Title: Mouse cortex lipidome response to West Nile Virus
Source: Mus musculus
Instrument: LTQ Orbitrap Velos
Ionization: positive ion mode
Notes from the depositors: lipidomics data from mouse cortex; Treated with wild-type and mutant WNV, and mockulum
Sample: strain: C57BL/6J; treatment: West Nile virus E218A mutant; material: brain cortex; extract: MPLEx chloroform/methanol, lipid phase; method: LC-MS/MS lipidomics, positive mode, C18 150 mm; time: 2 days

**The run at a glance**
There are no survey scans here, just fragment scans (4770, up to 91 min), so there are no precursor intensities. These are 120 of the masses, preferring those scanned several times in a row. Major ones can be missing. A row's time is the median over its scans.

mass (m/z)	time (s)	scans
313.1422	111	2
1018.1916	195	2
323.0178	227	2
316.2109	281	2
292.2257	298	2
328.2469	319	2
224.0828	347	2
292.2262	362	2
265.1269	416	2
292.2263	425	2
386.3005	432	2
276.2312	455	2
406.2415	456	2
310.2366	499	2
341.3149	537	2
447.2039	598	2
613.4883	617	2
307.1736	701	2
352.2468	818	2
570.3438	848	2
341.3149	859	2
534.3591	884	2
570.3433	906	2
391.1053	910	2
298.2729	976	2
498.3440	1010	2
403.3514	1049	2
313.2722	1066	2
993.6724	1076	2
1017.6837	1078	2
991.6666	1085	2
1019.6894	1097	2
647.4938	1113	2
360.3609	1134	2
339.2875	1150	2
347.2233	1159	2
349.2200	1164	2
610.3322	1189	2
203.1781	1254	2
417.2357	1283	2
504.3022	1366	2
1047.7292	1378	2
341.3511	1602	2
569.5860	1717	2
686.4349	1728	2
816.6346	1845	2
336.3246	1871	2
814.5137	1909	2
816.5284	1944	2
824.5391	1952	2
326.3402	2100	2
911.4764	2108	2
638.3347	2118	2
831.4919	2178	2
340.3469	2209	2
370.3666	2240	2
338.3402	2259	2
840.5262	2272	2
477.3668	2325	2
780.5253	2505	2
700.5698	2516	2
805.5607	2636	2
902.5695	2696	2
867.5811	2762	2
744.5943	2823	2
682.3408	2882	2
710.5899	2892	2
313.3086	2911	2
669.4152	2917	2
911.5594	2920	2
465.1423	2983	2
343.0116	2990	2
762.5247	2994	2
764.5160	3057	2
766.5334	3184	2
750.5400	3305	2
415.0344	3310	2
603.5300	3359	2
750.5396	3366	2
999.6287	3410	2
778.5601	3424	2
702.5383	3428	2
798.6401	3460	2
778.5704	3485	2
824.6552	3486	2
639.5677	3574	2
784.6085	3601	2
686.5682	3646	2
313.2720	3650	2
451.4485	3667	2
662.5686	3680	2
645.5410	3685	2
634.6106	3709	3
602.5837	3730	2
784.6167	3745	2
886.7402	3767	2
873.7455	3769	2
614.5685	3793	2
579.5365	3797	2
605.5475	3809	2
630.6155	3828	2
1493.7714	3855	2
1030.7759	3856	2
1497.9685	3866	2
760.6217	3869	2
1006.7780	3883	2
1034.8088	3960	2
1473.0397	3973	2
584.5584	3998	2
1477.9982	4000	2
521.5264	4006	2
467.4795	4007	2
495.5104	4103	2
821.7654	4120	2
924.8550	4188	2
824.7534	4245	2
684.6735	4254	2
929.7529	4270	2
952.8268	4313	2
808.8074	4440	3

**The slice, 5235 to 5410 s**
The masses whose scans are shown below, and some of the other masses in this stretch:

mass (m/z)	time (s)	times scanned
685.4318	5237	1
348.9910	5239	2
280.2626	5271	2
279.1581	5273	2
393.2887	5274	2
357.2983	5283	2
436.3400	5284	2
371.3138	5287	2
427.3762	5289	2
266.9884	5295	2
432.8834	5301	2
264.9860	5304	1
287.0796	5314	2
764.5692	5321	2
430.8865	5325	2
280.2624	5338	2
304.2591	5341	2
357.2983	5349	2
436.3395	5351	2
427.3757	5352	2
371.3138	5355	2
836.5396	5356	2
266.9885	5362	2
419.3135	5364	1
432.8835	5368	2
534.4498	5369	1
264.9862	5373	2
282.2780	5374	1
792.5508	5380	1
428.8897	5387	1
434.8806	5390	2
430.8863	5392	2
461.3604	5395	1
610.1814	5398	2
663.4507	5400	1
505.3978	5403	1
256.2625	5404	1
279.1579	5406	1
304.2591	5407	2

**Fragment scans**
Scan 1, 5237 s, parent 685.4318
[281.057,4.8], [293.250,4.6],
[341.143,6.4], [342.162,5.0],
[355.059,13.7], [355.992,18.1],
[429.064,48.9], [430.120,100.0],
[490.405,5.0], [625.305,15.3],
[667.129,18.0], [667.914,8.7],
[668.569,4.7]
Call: Ion formula C42H63NaO4P+; adduct and structure open. This ion alone may not settle the call.

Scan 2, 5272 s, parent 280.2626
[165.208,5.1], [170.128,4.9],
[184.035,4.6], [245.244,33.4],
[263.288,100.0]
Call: Ion formula C18H34NO+; adduct and structure open. This scan alone may not settle the call. Much of the strong signal is not assigned to this ion.

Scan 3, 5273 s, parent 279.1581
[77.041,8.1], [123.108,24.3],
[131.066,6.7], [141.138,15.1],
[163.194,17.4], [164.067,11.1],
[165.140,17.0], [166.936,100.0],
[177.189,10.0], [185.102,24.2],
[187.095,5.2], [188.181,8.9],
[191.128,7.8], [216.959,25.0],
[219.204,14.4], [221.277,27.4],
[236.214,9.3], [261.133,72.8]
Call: Ion formula C16H23O4+; adduct and structure open. This scan alone may not settle the call. Much of the strong signal is not assigned to this ion.

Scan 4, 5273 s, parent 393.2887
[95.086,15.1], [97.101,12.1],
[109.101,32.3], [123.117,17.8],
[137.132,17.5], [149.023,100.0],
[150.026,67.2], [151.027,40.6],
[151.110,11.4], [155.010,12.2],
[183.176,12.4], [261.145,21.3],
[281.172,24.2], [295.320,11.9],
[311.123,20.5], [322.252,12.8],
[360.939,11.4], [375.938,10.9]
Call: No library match. No confident formula. Low-mass fragments fit 137.132 C10H17+, 123.117 C9H15+, 109.101 C8H13+, 97.101 C7H13+, 95.086 C7H11+.

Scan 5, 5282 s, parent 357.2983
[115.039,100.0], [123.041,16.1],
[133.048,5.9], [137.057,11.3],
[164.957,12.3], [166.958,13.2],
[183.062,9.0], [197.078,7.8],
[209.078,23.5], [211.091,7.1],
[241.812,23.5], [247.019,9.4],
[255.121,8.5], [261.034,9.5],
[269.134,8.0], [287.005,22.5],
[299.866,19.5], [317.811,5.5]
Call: Ion C21H41O4+, likely [M+H]+ of C21H40O4; structure open.

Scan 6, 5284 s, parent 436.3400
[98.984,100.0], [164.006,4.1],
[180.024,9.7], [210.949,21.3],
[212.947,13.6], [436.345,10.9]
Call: Ion formula probably C26H46NO4+. This scan alone may not settle the call. Much of the strong signal is not assigned to this ion.

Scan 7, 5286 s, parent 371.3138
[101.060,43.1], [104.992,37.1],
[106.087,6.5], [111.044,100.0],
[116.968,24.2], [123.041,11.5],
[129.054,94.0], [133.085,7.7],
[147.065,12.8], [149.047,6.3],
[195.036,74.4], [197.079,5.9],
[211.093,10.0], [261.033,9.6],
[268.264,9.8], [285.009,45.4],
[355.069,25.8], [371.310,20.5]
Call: Ion C22H43O4+, likely [M+H]+ of C22H42O4; structure open.

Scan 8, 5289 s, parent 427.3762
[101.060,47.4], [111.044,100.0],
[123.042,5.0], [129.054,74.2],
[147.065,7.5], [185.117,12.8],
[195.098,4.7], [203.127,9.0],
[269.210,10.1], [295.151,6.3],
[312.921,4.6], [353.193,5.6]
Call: Ion C26H51O4+, likely [M+H]+ of C26H50O4; structure open.
Candidates for C26H50O4 [M+H]+, with the chance of each: 0.21 bis(8-methylnonyl) hexanedioate, CC(C)CCCCCCCOC(=O)CCCCC(=O)OCCCCCCCC(C)C | 0.08 didecyl hexanedioate, CCCCCCCCCCOC(=O)CCCCC(=O)OCCCCCCCCCC | 0.03 bis(5-methyl-2-propan-2-ylhexyl) hexanedioate, CC(C)CCC(COC(=O)CCCCC(=O)OCC(CCC(C)C)C(C)C)C(C)C | 0.68 something else

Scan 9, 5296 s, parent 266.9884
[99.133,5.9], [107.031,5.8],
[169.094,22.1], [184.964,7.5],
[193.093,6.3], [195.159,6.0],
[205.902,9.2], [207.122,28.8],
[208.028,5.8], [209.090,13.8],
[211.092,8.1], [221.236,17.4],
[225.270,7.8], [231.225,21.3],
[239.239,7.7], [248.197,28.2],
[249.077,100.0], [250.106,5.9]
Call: Reads as inorganic or metal-containing ion. This scan alone may not settle the call.

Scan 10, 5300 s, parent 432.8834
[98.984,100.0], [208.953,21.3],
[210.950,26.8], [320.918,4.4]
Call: Reads as inorganic or metal-containing ion.

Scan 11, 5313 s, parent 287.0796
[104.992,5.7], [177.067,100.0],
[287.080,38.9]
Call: Ion formula probably C9H21O6P2+.
Candidates for C9H20O6P2 [M+H]+, with the chance of each: 0.29 CCC1(COP(C)(=O)OC)COP(C)(=O)OC1 | 0.71 something else

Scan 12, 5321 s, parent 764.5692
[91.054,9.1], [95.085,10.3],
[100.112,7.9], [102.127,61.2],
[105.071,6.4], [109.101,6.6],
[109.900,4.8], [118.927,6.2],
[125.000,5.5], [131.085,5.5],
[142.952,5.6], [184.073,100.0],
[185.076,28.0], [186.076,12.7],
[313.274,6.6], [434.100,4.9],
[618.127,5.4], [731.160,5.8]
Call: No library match. No confident formula. Low-mass fragments fit 109.101 C8H13+, 102.127 C6H16N+, 100.112 C6H14N+, 95.085 C7H11+, 91.054 C7H7+.

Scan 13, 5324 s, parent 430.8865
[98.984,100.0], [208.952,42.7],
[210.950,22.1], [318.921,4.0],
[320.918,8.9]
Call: Reads as inorganic or metal-containing ion.

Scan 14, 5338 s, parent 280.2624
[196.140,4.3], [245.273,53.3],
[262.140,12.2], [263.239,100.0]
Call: Ion formula probably C18H34NO+.

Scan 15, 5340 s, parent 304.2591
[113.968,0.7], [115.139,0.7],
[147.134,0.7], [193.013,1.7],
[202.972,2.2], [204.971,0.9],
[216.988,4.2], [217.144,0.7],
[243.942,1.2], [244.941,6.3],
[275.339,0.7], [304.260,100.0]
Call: Ion formula C18H35NNaO+; adduct and structure open. This ion alone may not settle the call.

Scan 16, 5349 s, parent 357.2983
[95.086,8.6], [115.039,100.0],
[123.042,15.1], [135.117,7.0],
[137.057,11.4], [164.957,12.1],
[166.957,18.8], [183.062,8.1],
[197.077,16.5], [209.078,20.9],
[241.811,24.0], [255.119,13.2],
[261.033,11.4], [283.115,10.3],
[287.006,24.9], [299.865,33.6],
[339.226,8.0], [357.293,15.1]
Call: Ion C21H41O4+, likely [M+H]+ of C21H40O4; structure open.

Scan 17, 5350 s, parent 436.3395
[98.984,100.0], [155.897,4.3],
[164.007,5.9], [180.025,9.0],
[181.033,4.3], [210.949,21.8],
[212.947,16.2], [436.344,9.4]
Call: Ion formula probably C26H46NO4+. This scan alone may not settle the call. Much of the strong signal is not assigned to this ion.

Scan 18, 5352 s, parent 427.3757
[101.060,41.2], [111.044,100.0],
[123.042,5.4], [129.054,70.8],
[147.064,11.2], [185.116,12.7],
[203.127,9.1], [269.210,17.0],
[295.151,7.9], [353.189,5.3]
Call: Ion C26H51O4+, likely [M+H]+ of C26H50O4; structure open.
Candidates for C26H50O4 [M+H]+, with the chance of each: 0.21 bis(8-methylnonyl) hexanedioate, CC(C)CCCCCCCOC(=O)CCCCC(=O)OCCCCCCCC(C)C | 0.08 didecyl hexanedioate, CCCCCCCCCCOC(=O)CCCCC(=O)OCCCCCCCCCC | 0.03 bis(5-methyl-2-propan-2-ylhexyl) hexanedioate, CC(C)CCC(COC(=O)CCCCC(=O)OCC(CCC(C)C)C(C)C)C(C)C | 0.68 something else

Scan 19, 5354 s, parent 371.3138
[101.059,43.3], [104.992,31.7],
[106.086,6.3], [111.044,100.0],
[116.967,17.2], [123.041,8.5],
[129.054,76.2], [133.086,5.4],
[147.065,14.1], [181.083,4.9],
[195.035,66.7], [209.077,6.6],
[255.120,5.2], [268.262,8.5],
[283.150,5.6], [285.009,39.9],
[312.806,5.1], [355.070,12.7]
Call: Ion C22H43O4+, likely [M+H]+ of C22H42O4; structure open. Class: Fatty Acyls.

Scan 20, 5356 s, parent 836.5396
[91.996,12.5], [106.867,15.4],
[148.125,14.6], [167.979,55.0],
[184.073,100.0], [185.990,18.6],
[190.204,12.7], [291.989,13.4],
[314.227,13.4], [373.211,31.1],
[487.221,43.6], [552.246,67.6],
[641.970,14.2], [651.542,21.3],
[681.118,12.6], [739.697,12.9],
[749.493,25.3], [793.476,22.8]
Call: Probably PS 40:6, C46H78NO10P, as [M+H]+.

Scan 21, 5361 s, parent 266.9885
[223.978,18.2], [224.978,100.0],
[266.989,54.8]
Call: Reads as inorganic or metal-containing ion.

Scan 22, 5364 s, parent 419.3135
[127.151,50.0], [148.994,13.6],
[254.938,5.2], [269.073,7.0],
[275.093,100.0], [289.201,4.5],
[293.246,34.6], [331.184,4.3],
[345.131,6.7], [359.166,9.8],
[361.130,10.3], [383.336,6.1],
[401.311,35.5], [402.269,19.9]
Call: Ion formula probably C26H43O4+. Much of the strong signal is not assigned to this ion.

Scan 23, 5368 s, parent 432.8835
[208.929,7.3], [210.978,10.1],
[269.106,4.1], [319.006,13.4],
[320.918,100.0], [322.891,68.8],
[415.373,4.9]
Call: Reads as inorganic or metal-containing ion.

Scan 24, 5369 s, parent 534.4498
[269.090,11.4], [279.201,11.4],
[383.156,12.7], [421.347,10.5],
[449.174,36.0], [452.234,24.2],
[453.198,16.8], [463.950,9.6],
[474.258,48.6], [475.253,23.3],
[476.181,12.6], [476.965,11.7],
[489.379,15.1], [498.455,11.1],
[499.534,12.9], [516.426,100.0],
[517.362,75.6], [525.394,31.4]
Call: Ion formula probably C33H60NO4+. This scan alone may not settle the call. Much of the strong signal is not assigned to this ion.

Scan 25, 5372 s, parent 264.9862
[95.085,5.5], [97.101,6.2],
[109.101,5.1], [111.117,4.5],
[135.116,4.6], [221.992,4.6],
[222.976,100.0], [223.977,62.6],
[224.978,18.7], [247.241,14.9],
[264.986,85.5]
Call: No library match. No confident formula. Precursor loses C2H2O to 222.976.

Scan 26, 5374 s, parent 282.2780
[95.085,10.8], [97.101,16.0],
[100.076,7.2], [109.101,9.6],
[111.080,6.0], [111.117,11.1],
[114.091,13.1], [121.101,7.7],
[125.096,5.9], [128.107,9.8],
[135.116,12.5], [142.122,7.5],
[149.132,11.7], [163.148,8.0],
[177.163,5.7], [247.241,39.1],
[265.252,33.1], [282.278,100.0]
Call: A weak lead: FA 18:1 amide, C18H35NO, [M+H]+.

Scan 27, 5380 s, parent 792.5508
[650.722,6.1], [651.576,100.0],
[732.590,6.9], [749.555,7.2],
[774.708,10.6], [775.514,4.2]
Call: Ion formula probably C45H79NO8P+. This scan alone may not settle the call.

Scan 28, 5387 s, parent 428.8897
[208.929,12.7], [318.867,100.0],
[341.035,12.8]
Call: Ion formula C9H16Cl6O4P+; adduct and structure open. This scan alone may not settle the call. Much of the strong signal is not assigned to this ion.

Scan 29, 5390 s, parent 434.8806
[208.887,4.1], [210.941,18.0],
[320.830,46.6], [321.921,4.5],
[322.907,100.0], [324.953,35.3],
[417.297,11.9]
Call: Reads as inorganic or metal-containing ion. This scan alone may not settle the call.

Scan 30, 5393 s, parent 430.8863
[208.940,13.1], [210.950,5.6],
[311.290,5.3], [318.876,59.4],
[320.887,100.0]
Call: Reads as inorganic or metal-containing ion. This scan alone may not settle the call.

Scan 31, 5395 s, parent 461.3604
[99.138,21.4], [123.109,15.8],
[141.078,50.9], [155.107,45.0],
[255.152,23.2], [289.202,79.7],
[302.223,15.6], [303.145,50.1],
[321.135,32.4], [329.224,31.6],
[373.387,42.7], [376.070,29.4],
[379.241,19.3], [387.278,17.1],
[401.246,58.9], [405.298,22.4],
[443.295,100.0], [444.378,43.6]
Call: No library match. No confident formula. Precursor loses C4H8 to 405.298. Low-mass fragments fit 155.107 C9H15O2+.

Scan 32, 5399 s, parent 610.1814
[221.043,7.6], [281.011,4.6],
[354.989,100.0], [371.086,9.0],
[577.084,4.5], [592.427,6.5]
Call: Reads as siloxane background ion. This scan alone may not settle the call.

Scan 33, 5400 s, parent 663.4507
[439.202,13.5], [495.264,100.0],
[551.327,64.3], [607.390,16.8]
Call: [M+H]+ of C42H63O4P, probably Tris(2,4-di-tert-butylphenyl)phosphate, CC(C)(C)c1ccc(OP(=O)(Oc2ccc(C(C)(C)C)cc2C(C)(C)C)Oc2ccc(C(C)(C)C)cc2C(C)(C)C)c(C(C)(C)C)c1. Class: Organic phosphoric acids and derivatives.
Candidates for C42H63O4P [M+H]+, with the chance of each: 0.80 Tris(2,4-di-tert-butylphenyl)phosphate, CC(C)(C)c1ccc(OP(=O)(Oc2ccc(C(C)(C)C)cc2C(C)(C)C)Oc2ccc(C(C)(C)C)cc2C(C)(C)C)c(C(C)(C)C)c1 | 0.04 tris(3,5-ditert-butylphenyl) phosphate, CC(C)(C)c1cc(OP(=O)(Oc2cc(C(C)(C)C)cc(C(C)(C)C)c2)Oc2cc(C(C)(C)C)cc(C(C)(C)C)c2)cc(C(C)(C)C)c1 | 0.16 something else

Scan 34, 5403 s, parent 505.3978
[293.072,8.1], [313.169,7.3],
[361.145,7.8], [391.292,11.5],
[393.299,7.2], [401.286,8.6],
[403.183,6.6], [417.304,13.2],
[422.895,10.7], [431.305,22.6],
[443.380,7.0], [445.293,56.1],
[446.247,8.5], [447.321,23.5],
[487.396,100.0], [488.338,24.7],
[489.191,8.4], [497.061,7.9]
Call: Ion formula probably C30H53N2O4+. This scan alone may not settle the call.

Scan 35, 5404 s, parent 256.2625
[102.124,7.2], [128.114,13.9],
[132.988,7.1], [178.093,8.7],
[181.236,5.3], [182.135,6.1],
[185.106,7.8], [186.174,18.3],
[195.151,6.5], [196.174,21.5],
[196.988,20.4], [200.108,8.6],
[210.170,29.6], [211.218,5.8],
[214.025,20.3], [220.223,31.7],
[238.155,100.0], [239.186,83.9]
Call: Ion formula probably C16H34NO+.

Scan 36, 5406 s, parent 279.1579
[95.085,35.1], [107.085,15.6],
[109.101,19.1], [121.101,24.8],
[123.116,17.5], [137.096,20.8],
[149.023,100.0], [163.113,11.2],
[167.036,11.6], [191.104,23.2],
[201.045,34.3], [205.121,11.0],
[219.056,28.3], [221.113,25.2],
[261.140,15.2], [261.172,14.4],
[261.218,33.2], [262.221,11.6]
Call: Ion C16H23O4+, likely [M+H]+ of C16H22O4; structure open. This scan alone may not settle the call.

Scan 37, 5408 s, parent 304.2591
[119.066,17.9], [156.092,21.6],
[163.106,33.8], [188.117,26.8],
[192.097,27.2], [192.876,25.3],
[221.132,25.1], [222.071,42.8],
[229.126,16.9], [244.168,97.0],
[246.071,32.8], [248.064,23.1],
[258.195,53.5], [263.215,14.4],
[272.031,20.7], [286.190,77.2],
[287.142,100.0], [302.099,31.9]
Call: Ion formula probably C18H35NNaO+. This ion alone may not settle the call. Much of the strong signal is not assigned to this ion.

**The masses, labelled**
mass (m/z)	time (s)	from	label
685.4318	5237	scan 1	probably C42H63NaO4P+
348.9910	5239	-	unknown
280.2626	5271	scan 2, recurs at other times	probably C18H34NO+ (the spectrum may be mixed) (perhaps background, or a peak's tail)
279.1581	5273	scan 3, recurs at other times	probably C16H23O4+ (the spectrum may be mixed) (perhaps background, or a peak's tail)
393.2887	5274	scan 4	unknown
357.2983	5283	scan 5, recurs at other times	probably C21H40O4 [M+H]+ (perhaps background, or a peak's tail)
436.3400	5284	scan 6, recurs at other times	tentatively C26H46NO4+ (the spectrum may be mixed) (perhaps background, or a peak's tail)
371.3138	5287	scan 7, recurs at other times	probably C22H42O4 [M+H]+ (perhaps background, or a peak's tail)
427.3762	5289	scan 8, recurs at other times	probably C26H50O4 [M+H]+ (perhaps background, or a peak's tail)
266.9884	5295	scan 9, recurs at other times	probably an inorganic or metal-containing ion (perhaps background, or a peak's tail)
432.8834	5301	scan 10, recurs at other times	probably an inorganic or metal-containing ion (perhaps background, or a peak's tail)
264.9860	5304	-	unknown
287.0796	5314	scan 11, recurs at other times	tentatively C9H21O6P2+ (perhaps background, or a peak's tail)
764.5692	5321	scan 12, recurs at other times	unknown (perhaps background, or a peak's tail)
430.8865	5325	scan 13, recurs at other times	probably an inorganic or metal-containing ion (perhaps background, or a peak's tail)
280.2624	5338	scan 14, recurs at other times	tentatively C18H34NO+ (perhaps background, or a peak's tail)
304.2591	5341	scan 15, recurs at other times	probably C18H35NNaO+ (perhaps background, or a peak's tail)
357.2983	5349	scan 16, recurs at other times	probably C21H40O4 [M+H]+ (perhaps background, or a peak's tail)
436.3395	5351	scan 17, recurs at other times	tentatively C26H46NO4+ (the spectrum may be mixed) (perhaps background, or a peak's tail)
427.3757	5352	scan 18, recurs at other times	probably C26H50O4 [M+H]+ (perhaps background, or a peak's tail)
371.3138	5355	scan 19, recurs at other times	probably C22H42O4 [M+H]+ (perhaps background, or a peak's tail)
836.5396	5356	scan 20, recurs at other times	likely PS 40:6, C46H78NO10P [M+H]+ (perhaps background, or a peak's tail)
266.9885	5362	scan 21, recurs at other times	probably an inorganic or metal-containing ion (perhaps background, or a peak's tail)
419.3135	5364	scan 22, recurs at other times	tentatively C26H43O4+ (the spectrum may be mixed) (perhaps background, or a peak's tail)
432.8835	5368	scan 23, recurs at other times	probably an inorganic or metal-containing ion (perhaps background, or a peak's tail)
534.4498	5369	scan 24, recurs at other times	tentatively C33H60NO4+ (the spectrum may be mixed) (perhaps background, or a peak's tail)
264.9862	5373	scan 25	unknown
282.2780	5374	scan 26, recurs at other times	tentatively FA 18:1 amide, C18H35NO [M+H]+, usually a lab contaminant (perhaps background, or a peak's tail)
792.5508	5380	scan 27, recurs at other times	tentatively C45H79NO8P+ (perhaps background, or a peak's tail)
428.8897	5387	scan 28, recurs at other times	probably C9H16Cl6O4P+ (the spectrum may be mixed) (perhaps background, or a peak's tail)
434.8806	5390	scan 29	probably an inorganic or metal-containing ion
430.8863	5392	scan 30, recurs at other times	probably an inorganic or metal-containing ion (perhaps background, or a peak's tail)
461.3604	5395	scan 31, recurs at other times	unknown (perhaps background, or a peak's tail)
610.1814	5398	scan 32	probably a siloxane background ion
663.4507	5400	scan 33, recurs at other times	likely Tris(2,4-di-tert-butylphenyl)phosphate, C42H63O4P [M+H]+, usually a lab contaminant (perhaps background, or a peak's tail)
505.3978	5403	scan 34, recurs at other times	tentatively C30H53N2O4+ (perhaps background, or a peak's tail)
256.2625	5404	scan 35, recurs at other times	tentatively C16H34NO+ (perhaps background, or a peak's tail)
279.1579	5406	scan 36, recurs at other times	probably C16H22O4 [M+H]+ (perhaps background, or a peak's tail)
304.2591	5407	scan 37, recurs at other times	tentatively C18H35NNaO+ (the spectrum may be mixed) (perhaps background, or a peak's tail)